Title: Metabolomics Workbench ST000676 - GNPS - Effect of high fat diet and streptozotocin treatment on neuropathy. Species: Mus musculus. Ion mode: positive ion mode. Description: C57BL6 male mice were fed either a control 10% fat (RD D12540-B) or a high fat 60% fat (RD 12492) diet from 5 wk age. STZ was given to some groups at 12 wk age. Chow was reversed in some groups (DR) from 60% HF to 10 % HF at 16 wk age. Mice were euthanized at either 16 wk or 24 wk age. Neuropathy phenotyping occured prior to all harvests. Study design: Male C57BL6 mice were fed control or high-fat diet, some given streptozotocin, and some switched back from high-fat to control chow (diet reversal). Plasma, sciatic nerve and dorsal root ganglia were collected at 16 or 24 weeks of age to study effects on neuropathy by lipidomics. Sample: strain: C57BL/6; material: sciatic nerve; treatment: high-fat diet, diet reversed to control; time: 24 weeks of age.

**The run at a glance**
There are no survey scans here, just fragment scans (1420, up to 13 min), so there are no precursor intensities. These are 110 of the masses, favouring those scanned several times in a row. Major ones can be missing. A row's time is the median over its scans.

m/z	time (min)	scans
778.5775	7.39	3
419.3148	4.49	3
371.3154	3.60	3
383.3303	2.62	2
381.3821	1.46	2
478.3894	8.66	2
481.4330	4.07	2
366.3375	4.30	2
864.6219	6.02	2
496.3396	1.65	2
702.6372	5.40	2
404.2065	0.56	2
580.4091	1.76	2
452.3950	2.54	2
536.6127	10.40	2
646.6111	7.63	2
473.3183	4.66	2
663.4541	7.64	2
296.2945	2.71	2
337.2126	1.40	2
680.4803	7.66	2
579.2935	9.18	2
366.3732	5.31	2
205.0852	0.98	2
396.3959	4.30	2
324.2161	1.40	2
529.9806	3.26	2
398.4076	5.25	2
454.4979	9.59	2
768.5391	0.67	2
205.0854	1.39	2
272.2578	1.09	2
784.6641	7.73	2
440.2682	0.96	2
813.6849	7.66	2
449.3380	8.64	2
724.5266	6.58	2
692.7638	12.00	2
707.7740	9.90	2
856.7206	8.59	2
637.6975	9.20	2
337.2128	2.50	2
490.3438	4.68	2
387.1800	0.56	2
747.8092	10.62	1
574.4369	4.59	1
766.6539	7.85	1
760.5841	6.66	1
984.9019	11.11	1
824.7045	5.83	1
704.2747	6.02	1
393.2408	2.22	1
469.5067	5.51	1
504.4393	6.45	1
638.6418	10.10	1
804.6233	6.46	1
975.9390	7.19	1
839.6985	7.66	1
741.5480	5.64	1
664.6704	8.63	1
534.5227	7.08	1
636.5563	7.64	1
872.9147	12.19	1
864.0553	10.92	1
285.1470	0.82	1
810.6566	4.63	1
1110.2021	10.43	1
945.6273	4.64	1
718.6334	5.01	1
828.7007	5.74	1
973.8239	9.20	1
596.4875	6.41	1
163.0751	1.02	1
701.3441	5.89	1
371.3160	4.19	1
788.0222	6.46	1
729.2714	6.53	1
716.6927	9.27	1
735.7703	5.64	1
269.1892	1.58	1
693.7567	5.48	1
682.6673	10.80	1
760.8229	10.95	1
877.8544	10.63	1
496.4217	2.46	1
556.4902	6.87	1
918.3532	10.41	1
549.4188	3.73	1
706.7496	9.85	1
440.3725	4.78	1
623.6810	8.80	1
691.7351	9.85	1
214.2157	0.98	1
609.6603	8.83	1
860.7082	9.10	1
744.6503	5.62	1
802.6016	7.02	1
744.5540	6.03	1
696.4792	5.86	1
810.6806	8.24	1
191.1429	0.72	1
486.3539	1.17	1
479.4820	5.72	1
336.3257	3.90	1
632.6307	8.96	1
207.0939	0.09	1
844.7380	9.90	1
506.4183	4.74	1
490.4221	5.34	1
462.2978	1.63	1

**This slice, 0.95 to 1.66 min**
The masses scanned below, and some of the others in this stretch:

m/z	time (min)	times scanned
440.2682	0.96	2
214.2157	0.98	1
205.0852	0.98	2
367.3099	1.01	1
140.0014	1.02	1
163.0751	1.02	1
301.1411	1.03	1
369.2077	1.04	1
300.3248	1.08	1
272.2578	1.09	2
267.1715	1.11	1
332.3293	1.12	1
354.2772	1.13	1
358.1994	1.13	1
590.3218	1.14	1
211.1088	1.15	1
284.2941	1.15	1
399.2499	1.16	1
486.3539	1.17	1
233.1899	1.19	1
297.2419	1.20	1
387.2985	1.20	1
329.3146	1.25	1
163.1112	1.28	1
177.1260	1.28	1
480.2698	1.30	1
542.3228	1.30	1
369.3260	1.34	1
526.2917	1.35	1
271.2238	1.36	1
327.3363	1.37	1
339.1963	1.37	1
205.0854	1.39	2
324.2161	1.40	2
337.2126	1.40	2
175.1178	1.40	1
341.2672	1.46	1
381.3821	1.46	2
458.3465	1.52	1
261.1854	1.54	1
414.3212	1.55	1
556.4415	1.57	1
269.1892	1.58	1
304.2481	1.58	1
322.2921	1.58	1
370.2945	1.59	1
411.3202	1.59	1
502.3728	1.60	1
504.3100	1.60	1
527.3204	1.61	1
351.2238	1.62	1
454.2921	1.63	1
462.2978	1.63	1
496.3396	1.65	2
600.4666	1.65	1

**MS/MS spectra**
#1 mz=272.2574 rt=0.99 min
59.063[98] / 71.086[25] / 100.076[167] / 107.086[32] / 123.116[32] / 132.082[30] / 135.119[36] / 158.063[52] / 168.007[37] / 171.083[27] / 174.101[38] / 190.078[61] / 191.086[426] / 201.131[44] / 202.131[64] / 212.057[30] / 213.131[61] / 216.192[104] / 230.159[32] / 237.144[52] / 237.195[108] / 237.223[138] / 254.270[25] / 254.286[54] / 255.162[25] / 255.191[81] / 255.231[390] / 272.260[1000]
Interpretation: Ion formula C16H34NO2+; adduct and structure open.

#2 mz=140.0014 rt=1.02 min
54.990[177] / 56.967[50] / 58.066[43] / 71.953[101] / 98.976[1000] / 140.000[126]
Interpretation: Likely inorganic or metal-containing ion.

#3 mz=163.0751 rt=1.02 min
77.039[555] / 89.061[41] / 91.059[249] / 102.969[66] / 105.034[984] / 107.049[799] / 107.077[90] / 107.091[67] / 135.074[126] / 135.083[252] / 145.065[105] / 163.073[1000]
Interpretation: Mass differences fit H2O to 145.065. Formula candidates: C10H11O2+, score 0.94. If C10H11O2+: assigned product ions: 145.065 C10H9O+, 107.049 C7H7O+, 105.034 C7H5O+, 77.039 C6H5+. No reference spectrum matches.

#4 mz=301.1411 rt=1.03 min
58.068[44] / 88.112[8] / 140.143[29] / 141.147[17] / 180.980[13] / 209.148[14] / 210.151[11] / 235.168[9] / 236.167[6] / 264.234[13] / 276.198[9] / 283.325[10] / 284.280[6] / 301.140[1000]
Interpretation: By mass alone: 140.143 C9H18N+, 88.112 C5H14N+. Formula: undetermined. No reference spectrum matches.

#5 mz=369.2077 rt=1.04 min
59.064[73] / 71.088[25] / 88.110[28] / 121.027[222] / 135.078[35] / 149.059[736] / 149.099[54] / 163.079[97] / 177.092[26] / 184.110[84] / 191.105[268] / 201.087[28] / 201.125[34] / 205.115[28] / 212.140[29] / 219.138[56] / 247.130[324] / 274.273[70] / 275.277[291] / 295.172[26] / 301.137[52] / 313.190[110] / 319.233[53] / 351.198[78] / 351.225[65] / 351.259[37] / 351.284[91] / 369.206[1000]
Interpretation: Ion formula probably C23H29O4+. This scan alone may not settle the call.

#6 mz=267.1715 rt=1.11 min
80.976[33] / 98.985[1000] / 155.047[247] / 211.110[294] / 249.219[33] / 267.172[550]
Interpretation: Best structure, with high confidence: Tributyl phosphate, CCCCOP(=O)(OCCCC)OCCCC (C12H27O4P, [M+H]+). Likely class: Organic phosphoric acids and derivatives.
Fragment ions: m/z 98.985 H4O4P+ (loss of C12H24) | m/z 155.047 C4H12O4P+ (loss of C8H16) | m/z 211.110 C8H20O4P+ (loss of C4H8) | m/z 267.172 C12H28O4P+ precursor
Candidates for C12H27O4P [M+H]+, with the chance of each: 92% Tributyl phosphate, CCCCOP(=O)(OCCCC)OCCCC | 8% not listed

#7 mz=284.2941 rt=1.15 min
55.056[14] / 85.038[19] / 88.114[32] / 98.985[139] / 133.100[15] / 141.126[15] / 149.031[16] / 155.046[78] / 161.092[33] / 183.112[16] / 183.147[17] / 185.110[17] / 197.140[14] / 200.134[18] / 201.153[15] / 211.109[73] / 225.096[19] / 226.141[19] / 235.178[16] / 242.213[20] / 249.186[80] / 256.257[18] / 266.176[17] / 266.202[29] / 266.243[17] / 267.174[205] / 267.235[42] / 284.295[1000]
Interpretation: Ion formula probably C18H38NO+.

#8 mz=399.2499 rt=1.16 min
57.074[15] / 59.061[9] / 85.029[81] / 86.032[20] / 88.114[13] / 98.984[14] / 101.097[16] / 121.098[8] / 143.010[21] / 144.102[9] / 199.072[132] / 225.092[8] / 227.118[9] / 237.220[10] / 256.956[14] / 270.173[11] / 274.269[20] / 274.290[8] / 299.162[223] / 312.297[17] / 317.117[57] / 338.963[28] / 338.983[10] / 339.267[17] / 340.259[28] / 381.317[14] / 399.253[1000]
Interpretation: Best structure, with high confidence: Tri(butoxyethyl)phosphate, CCCCOCCOP(=O)(OCCOCCCC)OCCOCCCC (C18H39O7P, [M+H]+). Likely class: Organic phosphoric acids and derivatives.
Fragment ions: m/z 85.029 C4H5O2+ | m/z 98.984 H4O4P+ | m/z 101.097 C6H13O+ | m/z 143.010 C2H8O5P+ | m/z 199.072 C6H16O5P+ | m/z 299.162 C12H28O6P+ (loss of C6H12O) | m/z 399.253 C18H40O7P+ precursor
Candidates for C18H39O7P [M+H]+, with the chance of each: 92% Tri(butoxyethyl)phosphate, CCCCOCCOP(=O)(OCCOCCCC)OCCOCCCC | 8% not listed

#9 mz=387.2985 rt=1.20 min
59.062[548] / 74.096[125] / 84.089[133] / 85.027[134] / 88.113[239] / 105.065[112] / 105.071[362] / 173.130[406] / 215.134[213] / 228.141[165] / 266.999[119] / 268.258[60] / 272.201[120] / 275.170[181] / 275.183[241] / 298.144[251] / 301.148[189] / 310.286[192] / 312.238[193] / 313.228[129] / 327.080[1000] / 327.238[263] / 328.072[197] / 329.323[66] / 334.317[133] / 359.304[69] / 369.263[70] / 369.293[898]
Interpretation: By mass alone: 88.113 C5H14N+, 74.096 C4H12N+. Formula: undetermined. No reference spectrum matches.

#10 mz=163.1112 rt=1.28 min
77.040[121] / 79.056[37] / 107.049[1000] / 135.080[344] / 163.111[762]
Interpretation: Ion formula C11H15O+; adduct and structure open.
Fragment ions: m/z 107.049 C7H7O+ (loss of C4H8) | m/z 135.080 C9H11O+ (loss of C2H4) | m/z 163.111 C11H15O+ precursor

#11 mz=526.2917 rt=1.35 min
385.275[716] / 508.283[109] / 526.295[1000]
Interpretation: [M+H]+ of LPE 22:6, C27H44NO7P (rule-based lipid annotation). The chain is known only by its carbons and double bonds.
Fragment ions: m/z 385.275 C25H37O3+ (loss of C2H8NO4P) | m/z 508.283 C27H43NO6P+ (loss of H2O) | m/z 526.295 C27H45NO7P+ precursor

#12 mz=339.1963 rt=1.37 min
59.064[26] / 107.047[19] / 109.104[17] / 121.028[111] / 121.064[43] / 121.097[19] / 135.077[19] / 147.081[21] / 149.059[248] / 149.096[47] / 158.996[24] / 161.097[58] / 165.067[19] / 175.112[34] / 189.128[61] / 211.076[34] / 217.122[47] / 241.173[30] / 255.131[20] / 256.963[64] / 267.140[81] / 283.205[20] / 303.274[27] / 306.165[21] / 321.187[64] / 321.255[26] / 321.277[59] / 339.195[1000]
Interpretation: Ion formula C22H27O3+; adduct and structure open.
Fragment ions: m/z 121.028 C7H5O2+ | m/z 121.064 C8H9O+ | m/z 147.081 C10H11O+ (loss of C12H16O2) | m/z 149.059 C9H9O2+ (loss of C13H18O) | m/z 149.096 C10H13O+ (loss of C12H14O2) | m/z 175.112 C12H15O+ (loss of C10H12O2) | m/z 189.128 C13H17O+ (loss of C9H10O2) | m/z 211.076 C14H11O2+ (loss of C8H16O) | m/z 217.122 C14H17O2+ (loss of C8H10O) | m/z 283.205 C20H27O+ (loss of C2O2) | m/z 339.195 C22H27O3+ precursor

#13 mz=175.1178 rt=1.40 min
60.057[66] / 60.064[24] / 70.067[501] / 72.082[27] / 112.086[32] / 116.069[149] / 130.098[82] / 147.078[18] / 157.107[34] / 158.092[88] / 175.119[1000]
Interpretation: [M+H]+ of Arginine (C6H14N4O2); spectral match. C(N)(CCCNC(=N)N)C(=O)O.
Fragment ions: m/z 112.086 C5H10N3+ (loss of CH5NO2) | m/z 130.098 C5H12N3O+ (loss of CH3NO) | m/z 158.092 C6H12N3O2+ (loss of NH3) | m/z 175.119 C6H15N4O2+ precursor

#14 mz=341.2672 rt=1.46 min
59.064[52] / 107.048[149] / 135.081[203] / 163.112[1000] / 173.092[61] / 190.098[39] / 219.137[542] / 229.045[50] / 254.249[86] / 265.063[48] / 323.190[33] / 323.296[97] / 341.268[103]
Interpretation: Formula candidates: C20H37O4+, score 0.78. Top candidate: [M+H]+ of C20H36O4. If C20H37O4+: fragments: 163.112 C11H15O+, 135.081 C9H11O+, 107.048 C7H7O+. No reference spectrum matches.

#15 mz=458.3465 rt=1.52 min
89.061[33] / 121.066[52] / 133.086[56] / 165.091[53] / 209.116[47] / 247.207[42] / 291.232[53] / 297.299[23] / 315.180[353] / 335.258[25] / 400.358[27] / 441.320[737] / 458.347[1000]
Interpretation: Likely formula C25H44O6 ([M+NH4]+, ion C25H48NO6+). Likely class: Benzene and substituted derivatives.
Fragment ions: m/z 165.091 C10H13O2+ | m/z 209.116 C12H17O3+ | m/z 247.207 C17H27O+ | m/z 315.180 C16H27O6+ (loss of C9H21N) | m/z 441.320 C25H45O6+ (loss of NH3) | m/z 458.347 C25H48NO6+ precursor
Candidates for C25H44O6 [M+NH4]+, with the chance of each: 50% CCCCCCC(C)(C)c1ccc(OCCOCCOCCOCCOCCO)cc1 | 6% CCCCCCCCCc1ccc(OCCOCCOCCOCCOCCO)cc1 | 4% CCC(C)CCC(CC)c1ccc(OCCOCCOCCOCCOCCO)cc1 | 4% CCCCCC(C)(CC)c1ccc(OCCOCCOCCOCCOCCO)cc1 | 36% not listed

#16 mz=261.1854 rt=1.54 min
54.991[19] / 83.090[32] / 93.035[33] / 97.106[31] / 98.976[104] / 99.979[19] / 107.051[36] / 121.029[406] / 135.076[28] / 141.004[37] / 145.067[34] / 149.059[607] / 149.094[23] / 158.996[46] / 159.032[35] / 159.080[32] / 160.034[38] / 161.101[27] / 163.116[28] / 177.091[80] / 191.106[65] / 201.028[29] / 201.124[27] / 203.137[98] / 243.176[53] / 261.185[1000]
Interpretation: Ion formula C17H25O2+; adduct and structure open.
Fragment ions: m/z 121.029 C7H5O2+ (loss of C10H20) | m/z 149.059 C9H9O2+ (loss of C8H16) | m/z 159.080 C11H11O+ (loss of C6H14O) | m/z 177.091 C11H13O2+ (loss of C6H12) | m/z 191.106 C12H15O2+ (loss of C5H10) | m/z 243.176 C17H23O+ (loss of H2O) | m/z 261.185 C17H25O2+ precursor

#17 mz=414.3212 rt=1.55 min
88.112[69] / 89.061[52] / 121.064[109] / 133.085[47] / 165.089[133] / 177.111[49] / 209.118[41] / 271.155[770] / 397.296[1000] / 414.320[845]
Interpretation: Ion formula C23H44NO5+; adduct and structure open.
Fragment ions: m/z 121.064 C8H9O+ | m/z 209.118 C12H17O3+ | m/z 271.155 C14H23O5+ (loss of C9H21N) | m/z 397.296 C23H41O5+ (loss of NH3) | m/z 414.320 C23H44NO5+ precursor

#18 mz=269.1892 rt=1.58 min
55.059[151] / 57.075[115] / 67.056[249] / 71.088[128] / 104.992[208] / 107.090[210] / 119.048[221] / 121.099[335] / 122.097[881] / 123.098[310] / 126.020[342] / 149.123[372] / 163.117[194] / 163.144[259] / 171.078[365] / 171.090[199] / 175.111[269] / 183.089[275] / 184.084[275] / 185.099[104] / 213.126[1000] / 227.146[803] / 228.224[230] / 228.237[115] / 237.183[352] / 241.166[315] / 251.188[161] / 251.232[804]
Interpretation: Mass differences fit C4H8 to 213.126. By mass alone: 163.144 C7H19N2O2+. Formula: undetermined. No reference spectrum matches.

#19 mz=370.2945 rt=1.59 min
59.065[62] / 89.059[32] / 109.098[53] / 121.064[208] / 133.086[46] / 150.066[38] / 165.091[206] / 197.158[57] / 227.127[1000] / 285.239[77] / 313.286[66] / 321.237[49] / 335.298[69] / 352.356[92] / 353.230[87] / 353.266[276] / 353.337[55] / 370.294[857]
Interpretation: Ion formula C21H40NO4+; adduct and structure open.
Fragment ions: m/z 121.064 C8H9O+ | m/z 165.091 C10H13O2+ | m/z 227.127 C12H19O4+ (loss of C9H21N) | m/z 353.266 C21H37O4+ (loss of NH3) | m/z 370.294 C21H40NO4+ precursor
Candidates for C21H36O4 [M+NH4]+, with the chance of each: 8% 2-[2-[2-(4-nonylphenoxy)ethoxy]ethoxy]ethanol, CCCCCCCCCc1ccc(OCCOCCOCCO)cc1 | 7% CCCCCCC(C)(C)c1ccc(OCCOCCOCCO)cc1 | 85% not listed

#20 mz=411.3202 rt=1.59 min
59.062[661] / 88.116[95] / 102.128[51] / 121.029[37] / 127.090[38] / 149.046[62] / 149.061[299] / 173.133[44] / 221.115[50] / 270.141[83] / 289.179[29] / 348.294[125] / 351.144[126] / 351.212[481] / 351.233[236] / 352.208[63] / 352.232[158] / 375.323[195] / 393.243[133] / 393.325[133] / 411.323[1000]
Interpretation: Ion formula probably C23H43N2O4+. Another ion of the same compound would help confirm this.

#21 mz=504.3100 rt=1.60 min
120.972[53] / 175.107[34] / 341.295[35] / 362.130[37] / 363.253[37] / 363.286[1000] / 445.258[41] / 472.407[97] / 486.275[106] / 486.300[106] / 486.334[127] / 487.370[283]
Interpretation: Lipid: LPE 20:3 (C25H46NO7P, [M+H]+).
Fragment ions: m/z 486.275 C25H43O7P+• | m/z 486.300 C25H45NO6P+ (loss of H2O)

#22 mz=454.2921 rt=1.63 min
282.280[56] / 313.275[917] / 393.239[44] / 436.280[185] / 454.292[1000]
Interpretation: Lipid: LPE 16:0 (C21H44NO7P, [M+H]+).
Fragment ions: m/z 282.280 C18H36NO+ (loss of C3H9O6P) | m/z 313.275 C19H37O3+ (loss of C2H8NO4P) | m/z 393.239 C19H38O6P+ (loss of C2H7NO) | m/z 436.280 C21H43NO6P+ (loss of H2O) | m/z 454.292 C21H45NO7P+ precursor

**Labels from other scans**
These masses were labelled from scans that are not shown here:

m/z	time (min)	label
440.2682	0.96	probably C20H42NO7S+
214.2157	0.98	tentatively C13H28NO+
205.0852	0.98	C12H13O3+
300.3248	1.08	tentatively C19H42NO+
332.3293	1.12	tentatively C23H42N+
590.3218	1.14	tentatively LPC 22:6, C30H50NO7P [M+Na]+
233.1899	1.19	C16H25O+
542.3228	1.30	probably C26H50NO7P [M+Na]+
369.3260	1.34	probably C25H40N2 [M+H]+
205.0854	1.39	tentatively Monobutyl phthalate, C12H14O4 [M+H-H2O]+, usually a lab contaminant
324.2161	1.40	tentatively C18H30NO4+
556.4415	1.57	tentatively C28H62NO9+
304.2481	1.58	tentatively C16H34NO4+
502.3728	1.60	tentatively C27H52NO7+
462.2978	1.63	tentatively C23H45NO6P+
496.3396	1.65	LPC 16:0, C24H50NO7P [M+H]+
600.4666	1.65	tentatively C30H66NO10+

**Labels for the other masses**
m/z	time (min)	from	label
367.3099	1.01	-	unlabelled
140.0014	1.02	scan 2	probably an inorganic or metal-containing ion
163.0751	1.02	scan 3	unlabelled
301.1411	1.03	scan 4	unlabelled
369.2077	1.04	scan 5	tentatively C23H29O4+
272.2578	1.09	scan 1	probably C16H34NO2+
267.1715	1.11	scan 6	Tributyl phosphate, C12H27O4P [M+H]+, usually a lab contaminant
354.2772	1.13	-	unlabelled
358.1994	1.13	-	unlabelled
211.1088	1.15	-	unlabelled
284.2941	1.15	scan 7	tentatively C18H38NO+
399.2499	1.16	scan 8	Tri(butoxyethyl)phosphate, C18H39O7P [M+H]+, usually a lab contaminant
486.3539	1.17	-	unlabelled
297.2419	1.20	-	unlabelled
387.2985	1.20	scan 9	unlabelled
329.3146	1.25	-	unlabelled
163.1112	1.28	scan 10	C11H15O+
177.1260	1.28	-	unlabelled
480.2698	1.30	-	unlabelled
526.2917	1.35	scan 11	LPE 22:6, C27H44NO7P [M+H]+
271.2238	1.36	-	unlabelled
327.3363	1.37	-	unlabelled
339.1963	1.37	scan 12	C22H27O3+
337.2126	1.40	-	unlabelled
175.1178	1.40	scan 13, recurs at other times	putatively Arginine, C6H14N4O2 [M+H]+ (perhaps background, or a peak's tail)
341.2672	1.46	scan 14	unlabelled
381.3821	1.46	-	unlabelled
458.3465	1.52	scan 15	probably C25H44O6 [M+NH4]+
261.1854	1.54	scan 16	C17H25O2+
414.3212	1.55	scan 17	C23H44NO5+
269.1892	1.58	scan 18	unlabelled
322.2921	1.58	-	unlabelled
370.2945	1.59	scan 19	C21H40NO4+
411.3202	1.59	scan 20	tentatively C23H43N2O4+
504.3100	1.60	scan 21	LPE 20:3, C25H46NO7P [M+H]+
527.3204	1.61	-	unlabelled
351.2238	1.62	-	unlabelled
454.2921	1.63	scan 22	LPE 16:0, C21H44NO7P [M+H]+